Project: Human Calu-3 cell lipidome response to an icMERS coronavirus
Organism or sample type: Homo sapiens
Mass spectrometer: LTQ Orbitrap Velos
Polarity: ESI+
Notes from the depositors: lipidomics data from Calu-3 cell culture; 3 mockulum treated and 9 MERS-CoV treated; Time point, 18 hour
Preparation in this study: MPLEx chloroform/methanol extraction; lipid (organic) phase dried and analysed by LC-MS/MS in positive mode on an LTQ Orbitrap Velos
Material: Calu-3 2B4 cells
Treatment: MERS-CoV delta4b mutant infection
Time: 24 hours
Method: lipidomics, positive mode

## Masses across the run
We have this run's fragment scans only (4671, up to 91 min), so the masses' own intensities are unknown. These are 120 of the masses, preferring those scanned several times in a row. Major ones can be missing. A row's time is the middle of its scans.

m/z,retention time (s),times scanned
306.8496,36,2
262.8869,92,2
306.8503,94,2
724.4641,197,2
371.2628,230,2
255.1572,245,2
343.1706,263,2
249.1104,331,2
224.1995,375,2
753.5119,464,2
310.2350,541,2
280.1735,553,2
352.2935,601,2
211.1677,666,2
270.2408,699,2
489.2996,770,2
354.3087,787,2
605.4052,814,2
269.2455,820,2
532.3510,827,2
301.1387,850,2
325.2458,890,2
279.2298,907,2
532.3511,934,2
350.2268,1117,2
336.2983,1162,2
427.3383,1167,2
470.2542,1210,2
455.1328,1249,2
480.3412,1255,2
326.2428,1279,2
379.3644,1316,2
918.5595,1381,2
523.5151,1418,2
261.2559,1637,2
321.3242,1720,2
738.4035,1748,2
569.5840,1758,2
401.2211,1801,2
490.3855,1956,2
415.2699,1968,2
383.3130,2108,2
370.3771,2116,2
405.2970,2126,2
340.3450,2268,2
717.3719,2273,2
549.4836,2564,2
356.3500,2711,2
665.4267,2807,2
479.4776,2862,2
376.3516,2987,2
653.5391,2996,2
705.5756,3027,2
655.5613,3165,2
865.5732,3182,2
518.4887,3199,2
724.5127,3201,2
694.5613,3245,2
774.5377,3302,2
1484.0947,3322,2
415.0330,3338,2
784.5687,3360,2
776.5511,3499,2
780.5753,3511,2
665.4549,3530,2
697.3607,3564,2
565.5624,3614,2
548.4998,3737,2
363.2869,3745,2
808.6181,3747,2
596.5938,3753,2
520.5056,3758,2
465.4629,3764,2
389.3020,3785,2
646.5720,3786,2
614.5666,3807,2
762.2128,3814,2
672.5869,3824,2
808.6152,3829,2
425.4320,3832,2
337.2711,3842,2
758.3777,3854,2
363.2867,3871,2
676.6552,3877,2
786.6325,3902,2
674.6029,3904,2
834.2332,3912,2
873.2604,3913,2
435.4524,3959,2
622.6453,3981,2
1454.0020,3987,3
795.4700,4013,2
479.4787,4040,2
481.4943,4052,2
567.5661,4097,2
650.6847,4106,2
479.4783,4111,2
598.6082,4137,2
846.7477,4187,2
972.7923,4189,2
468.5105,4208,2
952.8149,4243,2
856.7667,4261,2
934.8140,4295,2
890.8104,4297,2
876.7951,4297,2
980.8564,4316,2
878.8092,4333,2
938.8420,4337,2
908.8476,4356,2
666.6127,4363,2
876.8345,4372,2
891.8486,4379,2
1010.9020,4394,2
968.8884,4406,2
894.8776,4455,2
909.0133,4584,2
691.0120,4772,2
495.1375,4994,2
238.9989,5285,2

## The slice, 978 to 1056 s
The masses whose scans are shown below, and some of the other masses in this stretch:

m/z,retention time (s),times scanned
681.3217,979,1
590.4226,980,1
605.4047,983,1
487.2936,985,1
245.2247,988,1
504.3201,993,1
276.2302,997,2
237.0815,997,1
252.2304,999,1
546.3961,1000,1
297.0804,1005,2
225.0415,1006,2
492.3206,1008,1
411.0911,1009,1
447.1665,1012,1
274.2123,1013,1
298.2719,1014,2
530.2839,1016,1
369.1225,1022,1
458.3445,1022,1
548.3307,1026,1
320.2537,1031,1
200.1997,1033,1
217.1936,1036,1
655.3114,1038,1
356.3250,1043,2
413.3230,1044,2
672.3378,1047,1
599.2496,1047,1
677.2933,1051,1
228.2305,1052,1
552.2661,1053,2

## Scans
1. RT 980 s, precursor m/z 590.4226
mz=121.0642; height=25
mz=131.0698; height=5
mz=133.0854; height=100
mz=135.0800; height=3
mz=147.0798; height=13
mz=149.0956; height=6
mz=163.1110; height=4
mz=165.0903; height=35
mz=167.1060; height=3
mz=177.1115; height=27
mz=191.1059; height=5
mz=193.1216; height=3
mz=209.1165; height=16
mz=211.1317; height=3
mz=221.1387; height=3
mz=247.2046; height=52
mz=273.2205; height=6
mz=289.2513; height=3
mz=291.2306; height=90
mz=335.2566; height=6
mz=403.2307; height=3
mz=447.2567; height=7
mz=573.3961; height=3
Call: [M+NH4]+ of C31H56O9; a weak lead is CCCCCCCCCc1ccc(OCCOCCOCCOCCOCCOCCOCCOCCO)cc1 or something close to it. Estimated probability 0.52.
Annotated peaks: m/z 447.2567 C22H39O9+ (C9H21N lost) | m/z 291.2306 C19H31O2+ | m/z 273.2205 C19H29O+ | m/z 247.2046 C17H27O+ | m/z 209.1165 C12H17O3+ | m/z 191.1059 C12H15O2+ | m/z 165.0903 C10H13O2+ | m/z 149.0956 C10H13O+ | m/z 147.0798 C10H11O+ | m/z 131.0698 C6H11O3+ | m/z 121.0642 C8H9O+
Candidates for C31H56O9 [M+NH4]+, with the chance of each: CCCCCCCCCc1ccc(OCCOCCOCCOCCOCCOCCOCCOCCO)cc1, p=32% | CCCCCCC(C)(C)c1ccc(OCCOCCOCCOCCOCCOCCOCCOCCO)cc1, p=6% | CCC(C)CCC(CC)c1ccc(OCCOCCOCCOCCOCCOCCOCCOCCO)cc1, p=4% | CCCCC(CCCC)c1ccc(OCCOCCOCCOCCOCCOCCOCCOCCO)cc1, p=4% | CCCCCC(C)(CC)c1ccc(OCCOCCOCCOCCOCCOCCOCCOCCO)cc1, p=3% | not listed, p=51%

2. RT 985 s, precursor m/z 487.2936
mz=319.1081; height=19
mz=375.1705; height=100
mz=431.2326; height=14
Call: [M+H]+ of C29H43O4P; best candidate, uncertain: CC(C)(C)c1cc2c(c(C(C)(C)C)c1)OP(=O)(O)Oc1c(cc(C(C)(C)C)cc1C(C)(C)C)C2. Estimated probability 0.54. Class: Organic phosphoric acids and derivatives.
Annotated peaks: m/z 431.2326 C25H36O4P+ (C4H8 lost) | m/z 375.1705 C21H28O4P+ (C8H16 lost) | m/z 319.1081 C17H20O4P+ (C12H24 lost)
Candidates for C29H43O4P [M+H]+, with the chance of each: CC(C)(C)c1cc2c(c(C(C)(C)C)c1)OP(=O)(O)Oc1c(cc(C(C)(C)C)cc1C(C)(C)C)C2, p=54% | CC(C)(C)c1ccc2c(C(C)(C)C)c1Cc1c(C(C)(C)C)ccc(c1C(C)(C)C)OP(=O)(O)O2, p=4% | COP1(=O)Oc2c(cc(C(C)(C)C)cc2C(C)(C)C)-c2cc(C(C)(C)C)cc(C(C)(C)C)c2O1, p=4% | CC(C)(C)c1cc2c(c(C(C)(C)C)c1)Cc1c(cc(C(C)(C)C)cc1C(C)(C)C)OP(=O)(O)O2, p=4% | not listed, p=34%

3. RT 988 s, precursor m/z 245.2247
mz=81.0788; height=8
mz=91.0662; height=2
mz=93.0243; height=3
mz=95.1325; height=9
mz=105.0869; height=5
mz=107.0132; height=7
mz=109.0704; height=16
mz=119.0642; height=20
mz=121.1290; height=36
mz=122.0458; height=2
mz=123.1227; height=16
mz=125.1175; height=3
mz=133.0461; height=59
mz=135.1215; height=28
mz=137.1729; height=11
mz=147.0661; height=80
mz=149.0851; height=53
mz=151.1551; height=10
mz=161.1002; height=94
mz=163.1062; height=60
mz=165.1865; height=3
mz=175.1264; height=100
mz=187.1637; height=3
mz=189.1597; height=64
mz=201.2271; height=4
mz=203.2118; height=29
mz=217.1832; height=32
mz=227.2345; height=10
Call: Composition C18H29+; not identified further. This scan alone may not settle the call. Some main peaks are unassigned, so the spectrum may be mixed.

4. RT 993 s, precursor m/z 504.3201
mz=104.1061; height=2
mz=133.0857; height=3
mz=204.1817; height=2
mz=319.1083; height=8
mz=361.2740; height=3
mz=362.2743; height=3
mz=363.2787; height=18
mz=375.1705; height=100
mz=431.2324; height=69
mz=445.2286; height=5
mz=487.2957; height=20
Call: Ion formula probably C29H47NO4P+. Estimated probability 0.59.
Annotated peaks: m/z 487.2957 C29H44O4P+ (NH3 lost) | m/z 431.2324 C25H36O4P+ (C4H11N lost) | m/z 375.1705 C21H28O4P+ (C8H19N lost) | m/z 319.1083 C17H20O4P+ (C12H27N lost)
Candidates for C29H43O4P [M+NH4]+, with the chance of each: CC(C)(C)c1cc2c(c(C(C)(C)C)c1)OP(=O)(O)Oc1c(cc(C(C)(C)C)cc1C(C)(C)C)C2, p=47% | not listed, p=53%

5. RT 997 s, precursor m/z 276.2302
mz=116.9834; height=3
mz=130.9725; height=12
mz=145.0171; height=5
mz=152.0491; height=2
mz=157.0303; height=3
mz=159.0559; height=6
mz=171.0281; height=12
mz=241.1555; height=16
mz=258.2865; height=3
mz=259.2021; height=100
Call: Ion formula probably C18H30NO+. This scan alone may not settle the call.

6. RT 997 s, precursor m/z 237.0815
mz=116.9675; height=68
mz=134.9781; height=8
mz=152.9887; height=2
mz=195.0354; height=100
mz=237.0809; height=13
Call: Likely inorganic or metal-containing ion. Estimated probability 0.93.

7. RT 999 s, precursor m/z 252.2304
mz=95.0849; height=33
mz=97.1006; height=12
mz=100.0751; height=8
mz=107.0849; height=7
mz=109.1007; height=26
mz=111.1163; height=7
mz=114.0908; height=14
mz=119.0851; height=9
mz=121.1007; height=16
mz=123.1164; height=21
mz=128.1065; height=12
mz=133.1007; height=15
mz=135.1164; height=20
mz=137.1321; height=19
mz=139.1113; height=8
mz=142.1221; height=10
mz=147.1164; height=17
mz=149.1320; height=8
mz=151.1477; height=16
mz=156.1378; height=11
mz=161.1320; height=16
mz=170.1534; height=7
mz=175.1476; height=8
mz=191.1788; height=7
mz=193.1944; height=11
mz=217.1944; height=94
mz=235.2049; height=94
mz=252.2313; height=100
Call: C16H30NO+; most likely C16H29NO as [M+H]+. No structure assigned. Estimated probability 0.85. Class: Fatty Acyls.
Annotated peaks: m/z 252.2313 precursor | m/z 235.2049 C16H27O+ (NH3 lost) | m/z 217.1944 C16H25+ (H2O + NH3 lost) | m/z 193.1944 C14H25+ (C2H5NO lost) | m/z 191.1788 C14H23+ (C2H7NO lost) | m/z 175.1476 C13H19+ | m/z 170.1534 C10H20NO+ (C6H10 lost) | m/z 156.1378 C9H18NO+ (C7H12 lost) | m/z 151.1477 C11H19+ (C5H11NO lost) | m/z 149.1320 C11H17+ (C5H13NO lost) | m/z 142.1221 C8H16NO+ (C8H14 lost) | m/z 139.1113 C9H15O+ (C7H15N lost) | m/z 137.1321 C10H17+ (C6H13NO lost) | m/z 135.1164 C10H15+ (C6H15NO lost) | m/z 133.1007 C10H13+ | m/z 128.1065 C7H14NO+ (C9H16 lost) | m/z 123.1164 C9H15+ (C7H15NO lost) | m/z 121.1007 C9H13+ (C7H17NO lost) | m/z 119.0851 C9H11+ | m/z 114.0908 C6H12NO+ (C10H18 lost) | m/z 111.1163 C8H15+ (C8H15NO lost) | m/z 109.1007 C8H13+ (C8H17NO lost) | m/z 107.0849 C8H11+ (C8H19NO lost) | m/z 100.0751 C5H10NO+ (C11H20 lost) | m/z 97.1006 C7H13+ (C9H17NO lost) | m/z 95.0849 C7H11+ (C9H19NO lost)

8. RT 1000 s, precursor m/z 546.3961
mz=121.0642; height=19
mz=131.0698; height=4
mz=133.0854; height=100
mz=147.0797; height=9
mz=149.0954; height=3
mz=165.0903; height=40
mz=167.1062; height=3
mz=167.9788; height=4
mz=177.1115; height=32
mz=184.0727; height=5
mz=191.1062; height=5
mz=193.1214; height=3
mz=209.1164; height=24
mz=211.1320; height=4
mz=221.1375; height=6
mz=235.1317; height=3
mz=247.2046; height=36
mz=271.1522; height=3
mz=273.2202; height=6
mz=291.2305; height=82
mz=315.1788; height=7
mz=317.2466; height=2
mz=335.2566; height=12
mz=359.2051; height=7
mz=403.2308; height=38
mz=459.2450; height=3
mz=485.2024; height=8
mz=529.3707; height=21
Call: [M+NH4]+ of C29H52O8; a weak lead is CCCCCCCCCc1ccc(OCCOCCOCCOCCOCCOCCOCCO)cc1 or something close to it. Estimated probability 0.51.
Annotated peaks: m/z 529.3707 C29H53O8+ (NH3 lost) | m/z 403.2308 C20H35O8+ (C9H21N lost) | m/z 359.2051 C18H31O7+ (C11H25NO lost) | m/z 315.1788 C16H27O6+ | m/z 291.2305 C19H31O2+ | m/z 273.2202 C19H29O+ | m/z 247.2046 C17H27O+ | m/z 209.1164 C12H17O3+ | m/z 191.1062 C12H15O2+ | m/z 165.0903 C10H13O2+ | m/z 147.0797 C10H11O+ | m/z 121.0642 C8H9O+
Candidates for C29H52O8 [M+NH4]+, with the chance of each: CCCCCCCCCc1ccc(OCCOCCOCCOCCOCCOCCOCCO)cc1, p=21% | CCCCCCC(C)(C)c1ccc(OCCOCCOCCOCCOCCOCCOCCO)cc1, p=17% | not listed, p=62%

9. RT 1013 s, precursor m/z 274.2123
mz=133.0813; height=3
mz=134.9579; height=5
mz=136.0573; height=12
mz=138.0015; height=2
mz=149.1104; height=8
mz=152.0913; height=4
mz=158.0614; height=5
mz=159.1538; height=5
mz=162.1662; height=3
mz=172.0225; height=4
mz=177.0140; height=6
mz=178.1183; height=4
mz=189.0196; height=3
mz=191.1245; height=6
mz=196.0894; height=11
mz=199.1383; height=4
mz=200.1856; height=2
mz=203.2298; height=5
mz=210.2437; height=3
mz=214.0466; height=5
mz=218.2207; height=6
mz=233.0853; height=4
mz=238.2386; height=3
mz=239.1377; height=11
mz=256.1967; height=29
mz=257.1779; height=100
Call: Composition C16H29NNaO+; not identified further. This ion alone may not settle the call. Some main peaks are unassigned, so the spectrum may be mixed.

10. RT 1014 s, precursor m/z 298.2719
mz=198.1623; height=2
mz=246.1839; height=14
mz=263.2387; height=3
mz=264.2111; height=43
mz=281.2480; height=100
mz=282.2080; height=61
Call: Composition C18H36NO2+; not identified further. Some main peaks are unassigned, so the spectrum may be mixed.

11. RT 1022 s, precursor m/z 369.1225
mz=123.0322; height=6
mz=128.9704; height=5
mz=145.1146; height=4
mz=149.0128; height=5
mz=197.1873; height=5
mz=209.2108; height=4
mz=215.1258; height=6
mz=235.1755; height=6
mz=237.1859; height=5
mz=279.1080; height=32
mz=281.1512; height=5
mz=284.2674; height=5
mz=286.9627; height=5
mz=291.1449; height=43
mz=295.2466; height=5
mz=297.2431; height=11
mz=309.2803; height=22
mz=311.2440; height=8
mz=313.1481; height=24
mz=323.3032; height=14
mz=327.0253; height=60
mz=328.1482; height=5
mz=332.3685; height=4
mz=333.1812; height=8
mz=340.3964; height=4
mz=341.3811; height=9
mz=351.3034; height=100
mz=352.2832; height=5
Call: Composition C21H22O4P+; not identified further. This scan alone may not settle the call.

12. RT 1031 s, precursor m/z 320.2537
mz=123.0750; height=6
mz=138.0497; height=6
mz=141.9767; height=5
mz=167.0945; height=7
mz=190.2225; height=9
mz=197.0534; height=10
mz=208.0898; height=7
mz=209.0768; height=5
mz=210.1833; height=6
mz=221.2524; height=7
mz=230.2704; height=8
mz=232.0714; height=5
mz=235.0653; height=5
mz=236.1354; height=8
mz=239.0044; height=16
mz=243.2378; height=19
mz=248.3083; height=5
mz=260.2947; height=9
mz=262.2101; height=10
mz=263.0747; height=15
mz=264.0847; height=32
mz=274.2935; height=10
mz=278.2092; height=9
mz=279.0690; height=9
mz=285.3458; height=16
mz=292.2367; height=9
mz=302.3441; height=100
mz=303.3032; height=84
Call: Ion formula probably C18H35NNaO2+. This ion alone may not settle the call.

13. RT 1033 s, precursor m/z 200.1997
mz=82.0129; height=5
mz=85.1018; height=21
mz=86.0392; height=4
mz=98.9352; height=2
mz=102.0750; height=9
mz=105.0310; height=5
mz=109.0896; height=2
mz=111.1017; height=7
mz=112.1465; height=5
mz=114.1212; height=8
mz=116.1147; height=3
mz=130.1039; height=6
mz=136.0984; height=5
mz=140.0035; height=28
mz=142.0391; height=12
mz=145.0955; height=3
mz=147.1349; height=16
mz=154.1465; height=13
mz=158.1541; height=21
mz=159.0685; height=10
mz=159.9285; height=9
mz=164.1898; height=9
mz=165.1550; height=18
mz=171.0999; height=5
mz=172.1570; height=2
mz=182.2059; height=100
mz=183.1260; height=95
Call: Ion formula probably C12H26NO+. Some main peaks are unassigned, so the spectrum may be mixed.

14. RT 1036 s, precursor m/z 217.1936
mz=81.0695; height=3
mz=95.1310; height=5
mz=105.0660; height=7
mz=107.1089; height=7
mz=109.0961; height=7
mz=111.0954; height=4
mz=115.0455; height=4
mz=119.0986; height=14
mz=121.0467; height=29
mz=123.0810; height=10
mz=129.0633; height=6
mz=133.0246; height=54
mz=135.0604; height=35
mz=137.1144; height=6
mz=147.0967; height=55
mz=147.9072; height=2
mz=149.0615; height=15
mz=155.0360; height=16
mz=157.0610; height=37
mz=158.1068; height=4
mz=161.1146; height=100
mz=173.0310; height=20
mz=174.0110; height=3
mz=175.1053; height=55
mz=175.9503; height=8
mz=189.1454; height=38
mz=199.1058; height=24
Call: Composition C16H25+; not identified further. This scan alone may not settle the call. Some main peaks are unassigned, so the spectrum may be mixed.

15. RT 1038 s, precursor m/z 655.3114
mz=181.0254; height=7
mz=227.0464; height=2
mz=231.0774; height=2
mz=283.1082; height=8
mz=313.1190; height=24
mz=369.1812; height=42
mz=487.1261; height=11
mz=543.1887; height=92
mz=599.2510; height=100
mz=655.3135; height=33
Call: Losses from the precursor: C4H8 to 599.2510. Tentative formulas, best first: C40H44N2NaO5+, score 0.19. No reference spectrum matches.

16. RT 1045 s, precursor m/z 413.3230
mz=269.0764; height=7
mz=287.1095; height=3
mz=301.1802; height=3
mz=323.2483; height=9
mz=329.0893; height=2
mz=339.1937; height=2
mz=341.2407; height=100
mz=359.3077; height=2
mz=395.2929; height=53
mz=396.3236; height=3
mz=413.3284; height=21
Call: Ion formula probably C24H45O5+. This scan alone may not settle the call. Some main peaks are unassigned, so the spectrum may be mixed.

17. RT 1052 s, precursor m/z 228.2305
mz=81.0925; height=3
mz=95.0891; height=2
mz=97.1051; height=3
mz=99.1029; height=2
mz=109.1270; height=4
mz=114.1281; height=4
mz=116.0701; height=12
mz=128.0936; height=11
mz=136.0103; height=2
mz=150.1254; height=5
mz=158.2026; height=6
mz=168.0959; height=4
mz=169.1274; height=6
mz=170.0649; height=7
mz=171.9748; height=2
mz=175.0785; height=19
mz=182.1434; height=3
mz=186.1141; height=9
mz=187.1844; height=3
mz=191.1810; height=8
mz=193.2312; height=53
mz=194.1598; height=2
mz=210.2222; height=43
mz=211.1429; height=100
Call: Ion formula probably C14H30NO+. This scan alone may not settle the call. Some main peaks are unassigned, so the spectrum may be mixed.

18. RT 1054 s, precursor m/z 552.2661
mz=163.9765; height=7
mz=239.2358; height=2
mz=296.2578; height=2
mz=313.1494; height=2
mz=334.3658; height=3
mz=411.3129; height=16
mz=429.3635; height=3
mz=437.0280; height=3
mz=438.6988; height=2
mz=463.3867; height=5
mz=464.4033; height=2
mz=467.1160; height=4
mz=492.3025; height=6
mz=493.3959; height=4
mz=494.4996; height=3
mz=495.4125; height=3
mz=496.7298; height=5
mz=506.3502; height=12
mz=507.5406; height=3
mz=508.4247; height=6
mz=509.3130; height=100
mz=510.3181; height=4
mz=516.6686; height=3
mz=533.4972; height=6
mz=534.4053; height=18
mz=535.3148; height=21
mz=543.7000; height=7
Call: Composition C26H44NNaO8P+; not identified further. This scan alone may not settle the call. Some main peaks are unassigned, so the spectrum may be mixed.

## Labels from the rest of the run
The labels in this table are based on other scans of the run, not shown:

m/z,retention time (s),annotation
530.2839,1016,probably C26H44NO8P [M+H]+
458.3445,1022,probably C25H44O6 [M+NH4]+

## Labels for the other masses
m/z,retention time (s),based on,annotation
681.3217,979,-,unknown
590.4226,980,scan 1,"tentatively CCCCCCCCCc1ccc(OCCOCCOCCOCCOCCOCCOCCOCCO)cc1 or an isomer, C31H56O9 [M+NH4]+, usually a lab contaminant"
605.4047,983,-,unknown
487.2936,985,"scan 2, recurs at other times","tentatively CC(C)(C)c1cc2c(c(C(C)(C)C)c1)OP(=O)(O)Oc1c(cc(C(C)(C)C)cc1C(C)(C)C)C2, C29H43O4P [M+H]+, usually a lab contaminant (perhaps background, or a peak's tail)"
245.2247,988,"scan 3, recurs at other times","probably C18H29+ (the spectrum may be mixed) (perhaps background, or a peak's tail)"
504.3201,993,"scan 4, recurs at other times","tentatively C29H47NO4P+ (perhaps background, or a peak's tail)"
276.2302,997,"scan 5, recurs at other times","tentatively C18H30NO+ (perhaps background, or a peak's tail)"
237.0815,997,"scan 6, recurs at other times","probably an inorganic or metal-containing ion (perhaps background, or a peak's tail)"
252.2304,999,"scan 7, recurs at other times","probably C16H29NO [M+H]+ (perhaps background, or a peak's tail)"
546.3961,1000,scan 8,"tentatively CCCCCCCCCc1ccc(OCCOCCOCCOCCOCCOCCOCCO)cc1 or an isomer, C29H52O8 [M+NH4]+, usually a lab contaminant"
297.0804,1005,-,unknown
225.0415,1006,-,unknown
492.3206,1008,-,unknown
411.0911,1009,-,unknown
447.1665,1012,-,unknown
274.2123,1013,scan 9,probably C16H29NNaO+ (the spectrum may be mixed)
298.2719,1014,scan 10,probably C18H36NO2+ (the spectrum may be mixed)
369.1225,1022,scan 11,probably C21H22O4P+
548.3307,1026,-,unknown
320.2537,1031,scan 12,tentatively C18H35NNaO2+
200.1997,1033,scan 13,tentatively C12H26NO+ (the spectrum may be mixed)
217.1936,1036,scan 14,probably C16H25+ (the spectrum may be mixed)
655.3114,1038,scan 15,unknown
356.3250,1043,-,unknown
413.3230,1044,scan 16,tentatively C24H45O5+ (the spectrum may be mixed)
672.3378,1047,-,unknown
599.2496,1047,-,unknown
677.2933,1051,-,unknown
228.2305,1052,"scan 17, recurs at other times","tentatively C14H30NO+ (the spectrum may be mixed) (perhaps background, or a peak's tail)"
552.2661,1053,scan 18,probably C26H44NNaO8P+ (the spectrum may be mixed)